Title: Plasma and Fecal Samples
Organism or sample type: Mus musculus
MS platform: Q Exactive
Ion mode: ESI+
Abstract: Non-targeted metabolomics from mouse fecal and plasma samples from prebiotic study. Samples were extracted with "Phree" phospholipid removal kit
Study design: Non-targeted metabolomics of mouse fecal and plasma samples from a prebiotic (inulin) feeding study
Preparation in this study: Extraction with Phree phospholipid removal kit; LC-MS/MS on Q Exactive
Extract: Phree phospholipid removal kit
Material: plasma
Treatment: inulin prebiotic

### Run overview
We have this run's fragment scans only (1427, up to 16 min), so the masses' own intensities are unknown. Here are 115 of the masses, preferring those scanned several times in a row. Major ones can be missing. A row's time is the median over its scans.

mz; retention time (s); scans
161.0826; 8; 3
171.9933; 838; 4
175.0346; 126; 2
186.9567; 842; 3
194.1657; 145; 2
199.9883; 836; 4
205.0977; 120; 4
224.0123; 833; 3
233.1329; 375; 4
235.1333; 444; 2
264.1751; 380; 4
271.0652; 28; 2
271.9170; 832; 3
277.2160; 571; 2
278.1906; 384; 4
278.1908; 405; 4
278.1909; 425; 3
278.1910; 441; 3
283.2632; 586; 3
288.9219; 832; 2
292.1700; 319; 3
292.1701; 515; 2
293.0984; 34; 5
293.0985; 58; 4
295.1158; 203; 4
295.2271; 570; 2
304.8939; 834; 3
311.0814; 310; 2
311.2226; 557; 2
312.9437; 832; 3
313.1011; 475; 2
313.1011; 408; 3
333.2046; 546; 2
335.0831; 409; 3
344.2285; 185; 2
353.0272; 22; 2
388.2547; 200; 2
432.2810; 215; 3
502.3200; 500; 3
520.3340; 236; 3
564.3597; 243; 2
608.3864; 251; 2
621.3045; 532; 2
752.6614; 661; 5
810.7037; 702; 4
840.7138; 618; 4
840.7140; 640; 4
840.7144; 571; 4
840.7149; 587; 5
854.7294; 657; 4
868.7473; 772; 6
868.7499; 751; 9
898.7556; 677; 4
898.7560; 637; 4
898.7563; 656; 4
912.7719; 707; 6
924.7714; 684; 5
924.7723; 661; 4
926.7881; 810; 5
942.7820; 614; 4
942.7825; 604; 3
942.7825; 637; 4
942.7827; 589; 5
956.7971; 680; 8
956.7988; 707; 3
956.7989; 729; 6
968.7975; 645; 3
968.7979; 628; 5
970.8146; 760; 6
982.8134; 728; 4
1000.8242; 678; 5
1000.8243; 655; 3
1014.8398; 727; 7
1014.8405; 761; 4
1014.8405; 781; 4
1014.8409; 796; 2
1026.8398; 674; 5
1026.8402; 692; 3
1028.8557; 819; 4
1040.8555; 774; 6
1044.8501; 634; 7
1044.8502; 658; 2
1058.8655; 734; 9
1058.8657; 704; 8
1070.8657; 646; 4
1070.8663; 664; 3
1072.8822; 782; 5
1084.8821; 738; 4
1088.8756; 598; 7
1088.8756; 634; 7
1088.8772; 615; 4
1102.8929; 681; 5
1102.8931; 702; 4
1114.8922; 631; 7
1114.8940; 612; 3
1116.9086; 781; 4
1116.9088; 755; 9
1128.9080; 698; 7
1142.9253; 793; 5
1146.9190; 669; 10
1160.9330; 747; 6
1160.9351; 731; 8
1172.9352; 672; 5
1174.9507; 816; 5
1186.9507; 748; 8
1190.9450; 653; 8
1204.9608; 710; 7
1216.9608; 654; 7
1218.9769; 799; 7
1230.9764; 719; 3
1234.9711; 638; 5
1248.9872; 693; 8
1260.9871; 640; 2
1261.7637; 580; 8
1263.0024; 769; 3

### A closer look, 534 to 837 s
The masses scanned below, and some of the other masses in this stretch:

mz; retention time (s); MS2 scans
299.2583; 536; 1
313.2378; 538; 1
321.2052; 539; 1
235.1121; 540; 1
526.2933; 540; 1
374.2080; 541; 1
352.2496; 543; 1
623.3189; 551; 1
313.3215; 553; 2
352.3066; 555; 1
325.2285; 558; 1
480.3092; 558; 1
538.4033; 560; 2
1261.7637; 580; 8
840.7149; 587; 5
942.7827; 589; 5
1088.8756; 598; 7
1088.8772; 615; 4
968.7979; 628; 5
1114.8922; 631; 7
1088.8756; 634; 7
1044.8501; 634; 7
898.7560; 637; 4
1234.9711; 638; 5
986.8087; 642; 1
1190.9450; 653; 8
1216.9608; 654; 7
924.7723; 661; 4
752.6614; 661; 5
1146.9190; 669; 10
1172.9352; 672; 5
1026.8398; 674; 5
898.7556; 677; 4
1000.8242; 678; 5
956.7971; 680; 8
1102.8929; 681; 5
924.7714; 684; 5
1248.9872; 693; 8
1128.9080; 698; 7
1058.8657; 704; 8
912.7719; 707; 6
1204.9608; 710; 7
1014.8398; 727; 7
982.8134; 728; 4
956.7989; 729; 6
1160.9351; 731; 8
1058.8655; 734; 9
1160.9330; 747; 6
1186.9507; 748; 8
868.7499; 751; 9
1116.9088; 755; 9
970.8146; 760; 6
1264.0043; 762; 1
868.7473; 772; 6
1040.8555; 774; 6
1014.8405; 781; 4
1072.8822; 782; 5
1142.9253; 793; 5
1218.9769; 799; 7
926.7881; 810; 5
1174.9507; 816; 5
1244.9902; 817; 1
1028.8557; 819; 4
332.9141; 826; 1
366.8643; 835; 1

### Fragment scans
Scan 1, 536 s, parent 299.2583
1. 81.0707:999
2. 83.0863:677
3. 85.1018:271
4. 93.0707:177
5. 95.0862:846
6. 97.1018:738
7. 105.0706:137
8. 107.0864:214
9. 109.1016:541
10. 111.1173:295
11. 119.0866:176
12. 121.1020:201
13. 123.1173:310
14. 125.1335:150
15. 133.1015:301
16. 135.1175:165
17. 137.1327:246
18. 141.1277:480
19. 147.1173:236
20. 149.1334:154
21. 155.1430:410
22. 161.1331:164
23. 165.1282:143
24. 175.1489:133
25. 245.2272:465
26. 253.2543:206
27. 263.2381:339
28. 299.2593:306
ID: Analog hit: FA 18:2 | [M+H]+ | delta +18.0106 | +H2O. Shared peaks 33, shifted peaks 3. That gives C18H35O3+. Most simply water added: a hydrated form, or a less dehydrated ion of the same compound, position undetermined. The scaffold is a hypothesis.
Peak formulas, by exact mass:
  299.2593 C18H35O3+ (precursor)
  263.2381 C18H31O+ (2 H2O lost)
  245.2272 C18H29+ (3 H2O lost)
  161.1331 C12H17+
  155.1430 C10H19O+
  149.1334 C11H17+
  147.1173 C11H15+
  141.1277 C9H17O+
  137.1327 C10H17+
  135.1175 C10H15+
  133.1015 C10H13+
  125.1335 C9H17+
  123.1173 C9H15+
  121.1020 C9H13+
  119.0866 C9H11+
  111.1173 C8H15+
  109.1016 C8H13+
  107.0864 C8H11+
  105.0706 C8H9+
  97.1018 C7H13+
  95.0862 C7H11+
  93.0707 C7H9+
  85.1018 C6H13+
  83.0863 C6H11+
  81.0707 C6H9+

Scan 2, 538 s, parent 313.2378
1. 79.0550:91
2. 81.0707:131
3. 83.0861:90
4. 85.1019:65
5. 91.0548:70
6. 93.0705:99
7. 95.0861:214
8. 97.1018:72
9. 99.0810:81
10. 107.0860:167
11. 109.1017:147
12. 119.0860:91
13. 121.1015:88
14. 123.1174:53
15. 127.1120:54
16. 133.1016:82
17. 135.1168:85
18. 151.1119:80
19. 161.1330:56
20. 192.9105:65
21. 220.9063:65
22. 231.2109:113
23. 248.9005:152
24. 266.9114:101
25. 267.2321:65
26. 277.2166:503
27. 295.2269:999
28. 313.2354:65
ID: C18H33O4+; most likely C18H32O4 as [M+H]+. No structure assigned. Confidence 0.78.
Peak formulas, by exact mass:
  313.2354 C18H33O4+ (precursor)
  295.2269 C18H31O3+ (H2O lost)
  277.2166 C18H29O2+ (2 H2O lost)
  267.2321 C17H31O2+ (CH2O2 lost)
  231.2109 C17H27+
  161.1330 C12H17+
  151.1119 C10H15O+
  135.1168 C10H15+
  133.1016 C10H13+
  127.1120 C8H15O+
  123.1174 C9H15+
  121.1015 C9H13+
  119.0860 C9H11+
  109.1017 C8H13+
  107.0860 C8H11+
  99.0810 C6H11O+
  97.1018 C7H13+
  95.0861 C7H11+
  93.0705 C7H9+
  91.0548 C7H7+
  85.1019 C6H13+
  83.0861 C6H11+
  81.0707 C6H9+
  79.0550 C6H7+

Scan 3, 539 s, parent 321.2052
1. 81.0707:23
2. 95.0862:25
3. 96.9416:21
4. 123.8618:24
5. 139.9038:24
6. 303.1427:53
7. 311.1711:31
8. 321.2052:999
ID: Ion formula probably C17H30NaO4+. Another ion of the same compound would help confirm this.

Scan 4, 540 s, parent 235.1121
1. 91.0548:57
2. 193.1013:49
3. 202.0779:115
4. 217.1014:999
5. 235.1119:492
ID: C17H15O+; most likely C17H14O as [M+H]+. No structure assigned. Confidence 0.95.
Peak formulas, by exact mass:
  235.1119 C17H15O+ (precursor)
  217.1014 C17H13+ (H2O lost)
  202.0779 C16H10+•
  193.1013 C15H13+ (C2H2O lost)
  91.0548 C7H7+
Chance of each structure for C17H14O [M+H]+:
  43% CC(=O)C1c2ccccc2C=Cc2ccccc21
  8% CC12CC(=O)C(c3ccccc31)c1ccccc12
  5% CC(=O)C12CC(c3ccccc31)c1ccccc12
  3% CC(=O)c1ccccc1C1C=Cc2ccccc21 (in silico)
  41% none of these

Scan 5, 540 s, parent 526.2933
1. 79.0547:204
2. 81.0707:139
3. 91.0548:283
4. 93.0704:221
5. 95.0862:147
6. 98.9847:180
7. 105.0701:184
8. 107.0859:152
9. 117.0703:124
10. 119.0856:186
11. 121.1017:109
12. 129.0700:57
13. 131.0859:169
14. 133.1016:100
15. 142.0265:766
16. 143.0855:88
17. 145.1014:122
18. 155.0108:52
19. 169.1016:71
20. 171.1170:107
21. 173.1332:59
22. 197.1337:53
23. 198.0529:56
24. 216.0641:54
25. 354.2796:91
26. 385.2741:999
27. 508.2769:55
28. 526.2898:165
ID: lysophosphatidylethanolamine; LPE 22:6; C27H44NO7P; [M+H]+. The chain is known only by its carbons and double bonds.
Peak formulas, by exact mass:
  526.2898 C27H45NO7P+ (precursor)
  385.2741 C25H37O3+
  354.2796 C24H36NO+
  216.0641 C5H15NO6P+
  198.0529 C5H13NO5P+
  197.1337 C15H17+
  173.1332 C13H17+
  171.1170 C13H15+
  169.1016 C13H13+
  155.0108 C3H8O5P+
  145.1014 C11H13+
  143.0855 C11H11+
  142.0265 C2H9NO4P+
  133.1016 C10H13+
  131.0859 C10H11+
  129.0700 C10H9+
  121.1017 C9H13+
  119.0856 C9H11+
  117.0703 C9H9+
  107.0859 C8H11+
  105.0701 C8H9+
  98.9847 H4O4P+
  95.0862 C7H11+
  93.0704 C7H9+
  91.0548 C7H7+
  81.0707 C6H9+
  79.0547 C6H7+

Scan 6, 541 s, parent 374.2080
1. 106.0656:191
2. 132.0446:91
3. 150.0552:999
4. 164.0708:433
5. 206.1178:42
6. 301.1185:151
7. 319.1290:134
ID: C20H28N3O4+; most likely C20H24N2O4 as [M+NH4]+. No structure assigned. Confidence 0.98. Class: Benzene and substituted derivatives.
Peak formulas, by exact mass:
  301.1185 C16H17N2O4+ (C4H11N lost)
  206.1178 C12H16NO2+
  164.0708 C9H10NO2+
  150.0552 C8H8NO2+
  132.0446 C8H6NO+
  106.0656 C7H8N+
Chance of each structure for C20H24N2O4 [M+NH4]+:
  10% COC(=O)Nc1ccc(Cc2ccc(NC(=O)OC(C)(C)C)cc2)cc1 (in silico)
  5% CCCCOC(=O)Nc1ccc(Cc2ccc(NC(=O)OC)cc2)cc1
  85% none of these

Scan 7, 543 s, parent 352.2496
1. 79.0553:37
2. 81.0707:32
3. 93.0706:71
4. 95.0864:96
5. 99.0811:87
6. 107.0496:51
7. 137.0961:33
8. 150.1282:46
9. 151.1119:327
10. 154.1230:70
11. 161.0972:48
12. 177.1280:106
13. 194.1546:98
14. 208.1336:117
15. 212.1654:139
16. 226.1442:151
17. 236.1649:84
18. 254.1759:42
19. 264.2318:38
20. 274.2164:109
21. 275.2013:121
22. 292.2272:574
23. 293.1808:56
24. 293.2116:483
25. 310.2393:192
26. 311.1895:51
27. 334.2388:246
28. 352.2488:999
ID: Composition C20H34NO4+; not identified further. Confidence 0.99.
Peak formulas, by exact mass:
  352.2488 C20H34NO4+ (precursor)
  334.2388 C20H32NO3+ (H2O lost)
  310.2393 C18H32NO3+ (C2H2O lost)
  293.2116 C18H29O3+ (C2H5NO lost)
  292.2272 C18H30NO2+ (C2H4O2 lost)
  275.2013 C18H27O2+ (C2H7NO2 lost)
  274.2164 C18H28NO+ (C2H6O3 lost)
  264.2318 C17H30NO+ (C3H4O3 lost)
  254.1759 C14H24NO3+ (C6H10O lost)
  236.1649 C14H22NO2+
  226.1442 C12H20NO3+
  212.1654 C12H22NO2+
  208.1336 C12H18NO2+
  194.1546 C12H20NO+
  177.1280 C12H17O+
  161.0972 C11H13O+
  154.1230 C9H16NO+
  151.1119 C10H15O+
  150.1282 C10H16N+
  137.0961 C9H13O+
  107.0496 C7H7O+
  99.0811 C6H11O+
  95.0864 C7H11+
  93.0706 C7H9+
  81.0707 C6H9+
  79.0553 C6H7+

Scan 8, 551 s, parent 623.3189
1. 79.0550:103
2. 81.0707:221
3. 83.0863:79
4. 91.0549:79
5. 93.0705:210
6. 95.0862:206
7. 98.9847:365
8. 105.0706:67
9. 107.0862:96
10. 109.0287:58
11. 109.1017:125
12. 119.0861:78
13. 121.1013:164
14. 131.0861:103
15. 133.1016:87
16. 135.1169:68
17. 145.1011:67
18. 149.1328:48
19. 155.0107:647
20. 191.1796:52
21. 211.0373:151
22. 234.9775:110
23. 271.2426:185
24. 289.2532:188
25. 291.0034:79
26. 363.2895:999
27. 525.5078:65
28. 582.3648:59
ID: Likely the lipid LPI 20:3 (C29H51O12P, [M+H]+). Confidence 0.70.
Peak formulas, by exact mass:
  363.2895 C23H39O3+
  289.2532 C20H33O+
  271.2426 C20H31+
  211.0373 C6H12O6P+
  191.1796 C14H23+
  155.0107 C3H8O5P+
  149.1328 C11H17+
  145.1011 C11H13+
  135.1169 C10H15+
  133.1016 C10H13+
  131.0861 C10H11+
  121.1013 C9H13+
  119.0861 C9H11+
  109.1017 C8H13+
  109.0287 C6H5O2+
  107.0862 C8H11+
  105.0706 C8H9+
  98.9847 H4O4P+
  95.0862 C7H11+
  93.0705 C7H9+
  91.0549 C7H7+
  83.0863 C6H11+
  81.0707 C6H9+
  79.0550 C6H7+

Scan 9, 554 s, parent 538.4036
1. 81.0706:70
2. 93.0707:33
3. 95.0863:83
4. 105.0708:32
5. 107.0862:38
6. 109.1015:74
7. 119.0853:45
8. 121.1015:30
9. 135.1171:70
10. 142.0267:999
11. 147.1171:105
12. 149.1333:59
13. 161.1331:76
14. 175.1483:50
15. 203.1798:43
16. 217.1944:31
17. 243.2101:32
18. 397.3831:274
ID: [M+H]+ of C31H56NO4P; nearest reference CCC(CCC(C)C1CCC2C3CC=C4CC(OP(=O)(O)OCCN)CCC4(C)C3CCC12C)C(C)C, or a close isomer.
Peak formulas, by exact mass:
  397.3831 C29H49+
  203.1798 C15H23+
  175.1483 C13H19+
  161.1331 C12H17+
  149.1333 C11H17+
  147.1171 C11H15+
  142.0267 C2H9NO4P+
  135.1171 C10H15+
  121.1015 C9H13+
  119.0853 C9H11+
  109.1015 C8H13+
  107.0862 C8H11+
  105.0708 C8H9+
  95.0863 C7H11+
  93.0707 C7H9+
  81.0706 C6H9+

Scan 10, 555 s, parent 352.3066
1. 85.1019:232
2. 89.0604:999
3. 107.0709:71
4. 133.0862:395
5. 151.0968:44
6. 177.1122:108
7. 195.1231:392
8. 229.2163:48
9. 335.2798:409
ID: C18H42NO5+; most likely C18H38O5 as [M+NH4]+. No structure assigned. Confidence 0.99. Class: Organooxygen compounds.
Peak formulas, by exact mass:
  335.2798 C18H39O5+ (NH3 lost)
  195.1231 C8H19O5+
  151.0968 C6H15O4+
  107.0709 C4H11O3+
  85.1019 C6H13+
Chance of each structure for C18H38O5 [M+NH4]+:
  37% 2-[2-[2-(2-decoxyethoxy)ethoxy]ethoxy]ethanol, CCCCCCCCCCOCCOCCOCCOCCO
  5% 2-[2-[2-[2-(8-methylnonoxy)ethoxy]ethoxy]ethoxy]ethanol, CC(C)CCCCCCCOCCOCCOCCOCCO
  58% none of these

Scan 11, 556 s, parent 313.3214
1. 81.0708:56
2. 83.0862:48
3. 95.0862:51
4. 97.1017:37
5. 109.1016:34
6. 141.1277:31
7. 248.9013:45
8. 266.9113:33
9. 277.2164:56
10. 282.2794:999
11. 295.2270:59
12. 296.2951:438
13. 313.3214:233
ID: C19H41N2O+; most likely C19H40N2O as [M+H]+. No structure assigned. Confidence 0.96. Class: Fatty Acyls.
Peak formulas, by exact mass:
  313.3214 C19H41N2O+ (precursor)
  296.2951 C19H38NO+ (NH3 lost)
  282.2794 C18H36NO+ (CH5N lost)
  95.0862 C7H11+
  83.0862 C6H11+
  81.0708 C6H9+
Chance of each structure for C19H40N2O [M+H]+:
  5% N-(3-aminopropyl)hexadecanamide, CCCCCCCCCCCCCCCC(=O)NCCCN
  5% CCCCCCCCCCCCCCCC(=O)N(C)CCN (in silico)
  90% none of these

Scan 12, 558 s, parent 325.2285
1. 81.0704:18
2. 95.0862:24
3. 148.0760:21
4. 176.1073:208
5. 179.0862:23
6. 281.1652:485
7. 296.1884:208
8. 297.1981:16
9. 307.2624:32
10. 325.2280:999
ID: Composition C21H29N2O+; not identified further. Confidence 1.00. Class: Benzene and substituted derivatives.
Peak formulas, by exact mass:
  325.2280 C21H29N2O+ (precursor)
  296.1884 C19H24N2O+•
  281.1652 C18H21N2O+ (C3H8 lost)
  179.0862 C14H11+
  176.1073 C11H14NO+
  148.0760 C9H10NO+
  95.0862 C7H11+

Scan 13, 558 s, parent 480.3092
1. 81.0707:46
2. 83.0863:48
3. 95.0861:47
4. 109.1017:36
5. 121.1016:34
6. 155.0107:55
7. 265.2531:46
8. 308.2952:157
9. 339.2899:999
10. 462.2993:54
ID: [M+H]+ of LPE 18:1, C23H46NO7P (rule-based lipid annotation).
Peak formulas, by exact mass:
  462.2993 C23H45NO6P+ (H2O lost)
  339.2899 C21H39O3+
  308.2952 C20H38NO+
  265.2531 C18H33O+
  155.0107 C3H8O5P+
  95.0861 C7H11+
  83.0863 C6H11+
  81.0707 C6H9+

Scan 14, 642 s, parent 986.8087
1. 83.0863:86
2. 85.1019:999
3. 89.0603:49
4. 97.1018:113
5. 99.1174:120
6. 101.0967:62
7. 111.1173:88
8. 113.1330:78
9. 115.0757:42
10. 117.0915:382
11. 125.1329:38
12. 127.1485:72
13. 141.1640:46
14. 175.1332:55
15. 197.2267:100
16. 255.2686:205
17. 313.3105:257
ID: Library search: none. Formula: undetermined. By mass alone: 127.1485 C9H19+, 117.0915 C6H13O2+, 113.1330 C8H17+, 111.1173 C8H15+, 101.0967 C6H13O+, 99.1174 C7H15+, 97.1018 C7H13+, 85.1019 C6H13+, 83.0863 C6H11+.

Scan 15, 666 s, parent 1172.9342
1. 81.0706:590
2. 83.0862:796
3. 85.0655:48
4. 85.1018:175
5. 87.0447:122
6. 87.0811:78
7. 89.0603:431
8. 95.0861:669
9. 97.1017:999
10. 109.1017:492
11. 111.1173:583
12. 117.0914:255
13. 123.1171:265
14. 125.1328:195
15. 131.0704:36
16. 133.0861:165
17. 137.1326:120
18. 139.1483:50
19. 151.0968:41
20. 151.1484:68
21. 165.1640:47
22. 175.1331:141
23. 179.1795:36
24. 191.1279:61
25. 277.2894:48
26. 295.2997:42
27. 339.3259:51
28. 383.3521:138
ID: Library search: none. Formula: undetermined. By mass alone: 151.1484 C11H19+, 139.1483 C10H19+, 137.1326 C10H17+, 133.0861 C6H13O3+, 125.1328 C9H17+, 123.1171 C9H15+, 117.0914 C6H13O2+, 111.1173 C8H15+, 109.1017 C8H13+, 97.1017 C7H13+, 95.0861 C7H11+, 89.0603 C4H9O2+, 87.0811 C5H11O+, 87.0447 C4H7O2+, 85.1018 C6H13+, 83.0862 C6H11+, 81.0706 C6H9+. Commonly read as 133.0861 (polyethylene glycol unit), 89.0603 (polyethylene glycol unit), though other structures fit.

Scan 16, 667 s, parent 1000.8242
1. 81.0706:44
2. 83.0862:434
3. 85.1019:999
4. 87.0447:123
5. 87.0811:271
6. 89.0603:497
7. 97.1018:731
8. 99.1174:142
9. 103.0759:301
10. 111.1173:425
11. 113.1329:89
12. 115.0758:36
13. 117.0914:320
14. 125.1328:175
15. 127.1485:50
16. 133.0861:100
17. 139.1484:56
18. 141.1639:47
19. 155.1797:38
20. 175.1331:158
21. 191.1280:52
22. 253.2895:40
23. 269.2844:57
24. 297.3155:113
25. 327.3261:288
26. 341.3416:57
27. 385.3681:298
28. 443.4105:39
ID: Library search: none. Formula: undetermined. By mass alone: 139.1484 C10H19+, 133.0861 C6H13O3+, 127.1485 C9H19+, 125.1328 C9H17+, 117.0914 C6H13O2+, 113.1329 C8H17+, 111.1173 C8H15+, 103.0759 C5H11O2+, 99.1174 C7H15+, 97.1018 C7H13+, 89.0603 C4H9O2+, 87.0811 C5H11O+, 87.0447 C4H7O2+, 85.1019 C6H13+, 83.0862 C6H11+. Commonly read as 89.0603 (polyethylene glycol unit), though other structures fit.

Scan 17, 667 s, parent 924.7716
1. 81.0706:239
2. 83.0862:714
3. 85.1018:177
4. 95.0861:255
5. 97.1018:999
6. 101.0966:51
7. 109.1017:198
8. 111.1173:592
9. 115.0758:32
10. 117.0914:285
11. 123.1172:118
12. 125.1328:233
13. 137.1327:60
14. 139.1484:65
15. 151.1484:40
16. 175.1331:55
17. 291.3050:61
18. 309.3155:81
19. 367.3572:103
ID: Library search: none. Formula: undetermined. By mass alone: 139.1484 C10H19+, 137.1327 C10H17+, 125.1328 C9H17+, 123.1172 C9H15+, 117.0914 C6H13O2+, 111.1173 C8H15+, 109.1017 C8H13+, 101.0966 C6H13O+, 97.1018 C7H13+, 95.0861 C7H11+, 85.1018 C6H13+, 83.0862 C6H11+, 81.0706 C6H9+.

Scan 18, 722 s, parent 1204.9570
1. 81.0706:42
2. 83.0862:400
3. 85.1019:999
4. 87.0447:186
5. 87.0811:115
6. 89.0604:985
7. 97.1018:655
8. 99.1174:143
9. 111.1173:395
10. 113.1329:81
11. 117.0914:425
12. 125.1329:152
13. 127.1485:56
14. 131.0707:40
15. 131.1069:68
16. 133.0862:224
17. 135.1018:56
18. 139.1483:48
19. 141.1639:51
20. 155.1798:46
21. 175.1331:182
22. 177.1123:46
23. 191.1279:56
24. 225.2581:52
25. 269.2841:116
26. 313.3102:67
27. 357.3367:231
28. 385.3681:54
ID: Ion formula probably C64H134NO18+. Confidence 0.53.
Peak formulas, by exact mass:
  385.3681 C24H49O3+
  357.3367 C22H45O3+
  313.3102 C20H41O2+
  269.2841 C18H37O+
  225.2581 C16H33+
  191.1279 C9H19O4+
  175.1331 C9H19O3+
  155.1798 C11H23+
  141.1639 C10H21+
  139.1483 C10H19+
  135.1018 C6H15O3+
  131.1069 C7H15O2+
  131.0707 C6H11O3+
  127.1485 C9H19+
  125.1329 C9H17+
  117.0914 C6H13O2+
  113.1329 C8H17+
  111.1173 C8H15+
  99.1174 C7H15+
  97.1018 C7H13+
  87.0811 C5H11O+
  87.0447 C4H7O2+
  85.1019 C6H13+
  83.0862 C6H11+
  81.0706 C6H9+

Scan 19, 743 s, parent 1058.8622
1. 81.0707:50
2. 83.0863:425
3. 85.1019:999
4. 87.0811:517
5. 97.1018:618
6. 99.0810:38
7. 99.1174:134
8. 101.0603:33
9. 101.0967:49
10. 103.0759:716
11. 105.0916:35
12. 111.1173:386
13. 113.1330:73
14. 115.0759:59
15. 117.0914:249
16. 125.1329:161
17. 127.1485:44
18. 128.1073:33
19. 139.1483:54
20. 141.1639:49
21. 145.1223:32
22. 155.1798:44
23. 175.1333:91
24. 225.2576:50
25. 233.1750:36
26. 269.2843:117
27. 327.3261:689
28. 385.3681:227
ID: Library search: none. Formula: undetermined. By mass alone: 139.1483 C10H19+, 125.1329 C9H17+, 117.0914 C6H13O2+, 115.0759 C6H11O2+, 113.1330 C8H17+, 111.1173 C8H15+, 103.0759 C5H11O2+, 99.1174 C7H15+, 97.1018 C7H13+, 87.0811 C5H11O+, 85.1019 C6H13+, 83.0863 C6H11+.

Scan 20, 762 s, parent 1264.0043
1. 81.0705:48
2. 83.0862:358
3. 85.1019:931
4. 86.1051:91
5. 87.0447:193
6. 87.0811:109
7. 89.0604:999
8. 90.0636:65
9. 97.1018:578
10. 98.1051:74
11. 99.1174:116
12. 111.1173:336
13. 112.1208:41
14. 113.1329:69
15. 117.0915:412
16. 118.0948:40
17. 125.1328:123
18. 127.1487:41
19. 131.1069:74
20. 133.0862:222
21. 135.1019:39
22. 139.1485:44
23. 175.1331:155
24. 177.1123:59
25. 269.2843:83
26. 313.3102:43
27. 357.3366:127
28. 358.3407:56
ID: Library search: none. Formula: undetermined. By mass alone: 133.0862 C6H13O3+, 131.1069 C7H15O2+, 125.1328 C9H17+, 117.0915 C6H13O2+, 113.1329 C8H17+, 111.1173 C8H15+, 99.1174 C7H15+, 97.1018 C7H13+, 89.0604 C4H9O2+, 87.0811 C5H11O+, 87.0447 C4H7O2+, 85.1019 C6H13+, 83.0862 C6H11+. Commonly read as 133.0862 (polyethylene glycol unit), 89.0604 (polyethylene glycol unit), though other structures fit.

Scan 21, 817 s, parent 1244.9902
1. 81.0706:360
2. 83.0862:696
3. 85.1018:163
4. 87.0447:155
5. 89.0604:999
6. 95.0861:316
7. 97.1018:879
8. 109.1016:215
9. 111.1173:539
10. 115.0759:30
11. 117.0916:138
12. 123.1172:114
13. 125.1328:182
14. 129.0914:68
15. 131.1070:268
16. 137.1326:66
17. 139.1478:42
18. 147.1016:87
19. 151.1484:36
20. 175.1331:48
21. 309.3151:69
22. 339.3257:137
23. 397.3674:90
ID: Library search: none. Formula: undetermined. By mass alone: 147.1016 C7H15O3+, 137.1326 C10H17+, 131.1070 C7H15O2+, 129.0914 C7H13O2+, 125.1328 C9H17+, 123.1172 C9H15+, 117.0916 C6H13O2+, 111.1173 C8H15+, 109.1016 C8H13+, 97.1018 C7H13+, 95.0861 C7H11+, 89.0604 C4H9O2+, 87.0447 C4H7O2+, 85.1018 C6H13+, 83.0862 C6H11+, 81.0706 C6H9+. Commonly read as 89.0604 (polyethylene glycol unit), though other structures fit.

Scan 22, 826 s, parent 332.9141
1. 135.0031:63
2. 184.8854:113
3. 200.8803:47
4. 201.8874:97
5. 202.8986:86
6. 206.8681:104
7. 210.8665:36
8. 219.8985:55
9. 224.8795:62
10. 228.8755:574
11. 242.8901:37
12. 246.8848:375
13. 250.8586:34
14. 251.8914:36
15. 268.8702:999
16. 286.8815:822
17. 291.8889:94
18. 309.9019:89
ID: Likely inorganic or metal-containing ion. Confidence 0.80.

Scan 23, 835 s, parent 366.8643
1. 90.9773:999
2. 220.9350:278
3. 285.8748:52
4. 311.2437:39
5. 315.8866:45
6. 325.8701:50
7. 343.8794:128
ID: Likely inorganic or metal-containing ion. Confidence 0.80.

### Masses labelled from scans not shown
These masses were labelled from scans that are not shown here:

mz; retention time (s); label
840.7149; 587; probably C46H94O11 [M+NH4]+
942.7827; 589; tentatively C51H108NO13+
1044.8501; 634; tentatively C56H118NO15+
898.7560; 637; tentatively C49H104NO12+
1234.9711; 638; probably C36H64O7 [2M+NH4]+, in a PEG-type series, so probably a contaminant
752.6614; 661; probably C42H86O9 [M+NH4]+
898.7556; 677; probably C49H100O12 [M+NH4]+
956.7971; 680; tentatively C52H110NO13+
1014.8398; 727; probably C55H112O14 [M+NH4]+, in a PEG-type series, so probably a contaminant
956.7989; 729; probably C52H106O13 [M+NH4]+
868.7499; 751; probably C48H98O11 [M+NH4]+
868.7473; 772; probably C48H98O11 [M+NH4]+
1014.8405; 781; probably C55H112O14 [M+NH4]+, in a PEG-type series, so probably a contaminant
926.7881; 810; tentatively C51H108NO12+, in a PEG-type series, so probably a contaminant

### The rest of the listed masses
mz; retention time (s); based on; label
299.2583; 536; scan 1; C18H35O3+
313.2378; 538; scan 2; probably C18H32O4 [M+H]+
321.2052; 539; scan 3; tentatively C17H30NaO4+
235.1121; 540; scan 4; probably C17H14O [M+H]+
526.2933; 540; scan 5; LPE 22:6, C27H44NO7P [M+H]+
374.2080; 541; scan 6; probably C20H24N2O4 [M+NH4]+
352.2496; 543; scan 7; C20H34NO4+
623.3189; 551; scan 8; likely LPI 20:3, C29H51O12P [M+H]+
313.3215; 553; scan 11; probably C19H40N2O [M+H]+
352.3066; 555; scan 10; probably C18H38O5 [M+NH4]+
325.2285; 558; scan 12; C21H29N2O+
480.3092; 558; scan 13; LPE 18:1, C23H46NO7P [M+H]+
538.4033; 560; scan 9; tentatively CCC(CCC(C)C1CCC2C3CC=C4CC(OP(=O)(O)OCCN)CCC4(C)C3CCC12C)C(C)C or an isomer, C31H56NO4P [M+H]+
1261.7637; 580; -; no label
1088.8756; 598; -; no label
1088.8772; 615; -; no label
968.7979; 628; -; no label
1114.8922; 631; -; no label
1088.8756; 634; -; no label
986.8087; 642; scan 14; no label
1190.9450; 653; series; probably a PEG-type polymer or detergent, one of a series 44.026 Da apart in neutral mass
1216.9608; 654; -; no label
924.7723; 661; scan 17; no label
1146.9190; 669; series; probably a PEG-type polymer or detergent, one of a series 44.026 Da apart in neutral mass
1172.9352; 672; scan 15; no label
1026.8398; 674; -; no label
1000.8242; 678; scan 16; no label
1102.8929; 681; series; probably a PEG-type polymer or detergent, one of a series 44.026 Da apart in neutral mass
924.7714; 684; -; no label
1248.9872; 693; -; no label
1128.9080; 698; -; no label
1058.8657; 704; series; probably a PEG-type polymer or detergent, one of a series 44.026 Da apart in neutral mass
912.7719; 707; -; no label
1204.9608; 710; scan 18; tentatively C64H134NO18+
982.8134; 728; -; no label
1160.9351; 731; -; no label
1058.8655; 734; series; probably a PEG-type polymer or detergent, one of a series 44.026 Da apart in neutral mass
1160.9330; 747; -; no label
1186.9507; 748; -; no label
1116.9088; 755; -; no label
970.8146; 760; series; probably a PEG-type polymer or detergent, one of a series 44.026 Da apart in neutral mass
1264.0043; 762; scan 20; no label
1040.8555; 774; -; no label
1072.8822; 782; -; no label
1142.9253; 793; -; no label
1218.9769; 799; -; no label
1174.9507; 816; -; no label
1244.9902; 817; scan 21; no label
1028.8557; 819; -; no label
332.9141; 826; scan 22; probably an inorganic or metal-containing ion
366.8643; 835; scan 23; probably an inorganic or metal-containing ion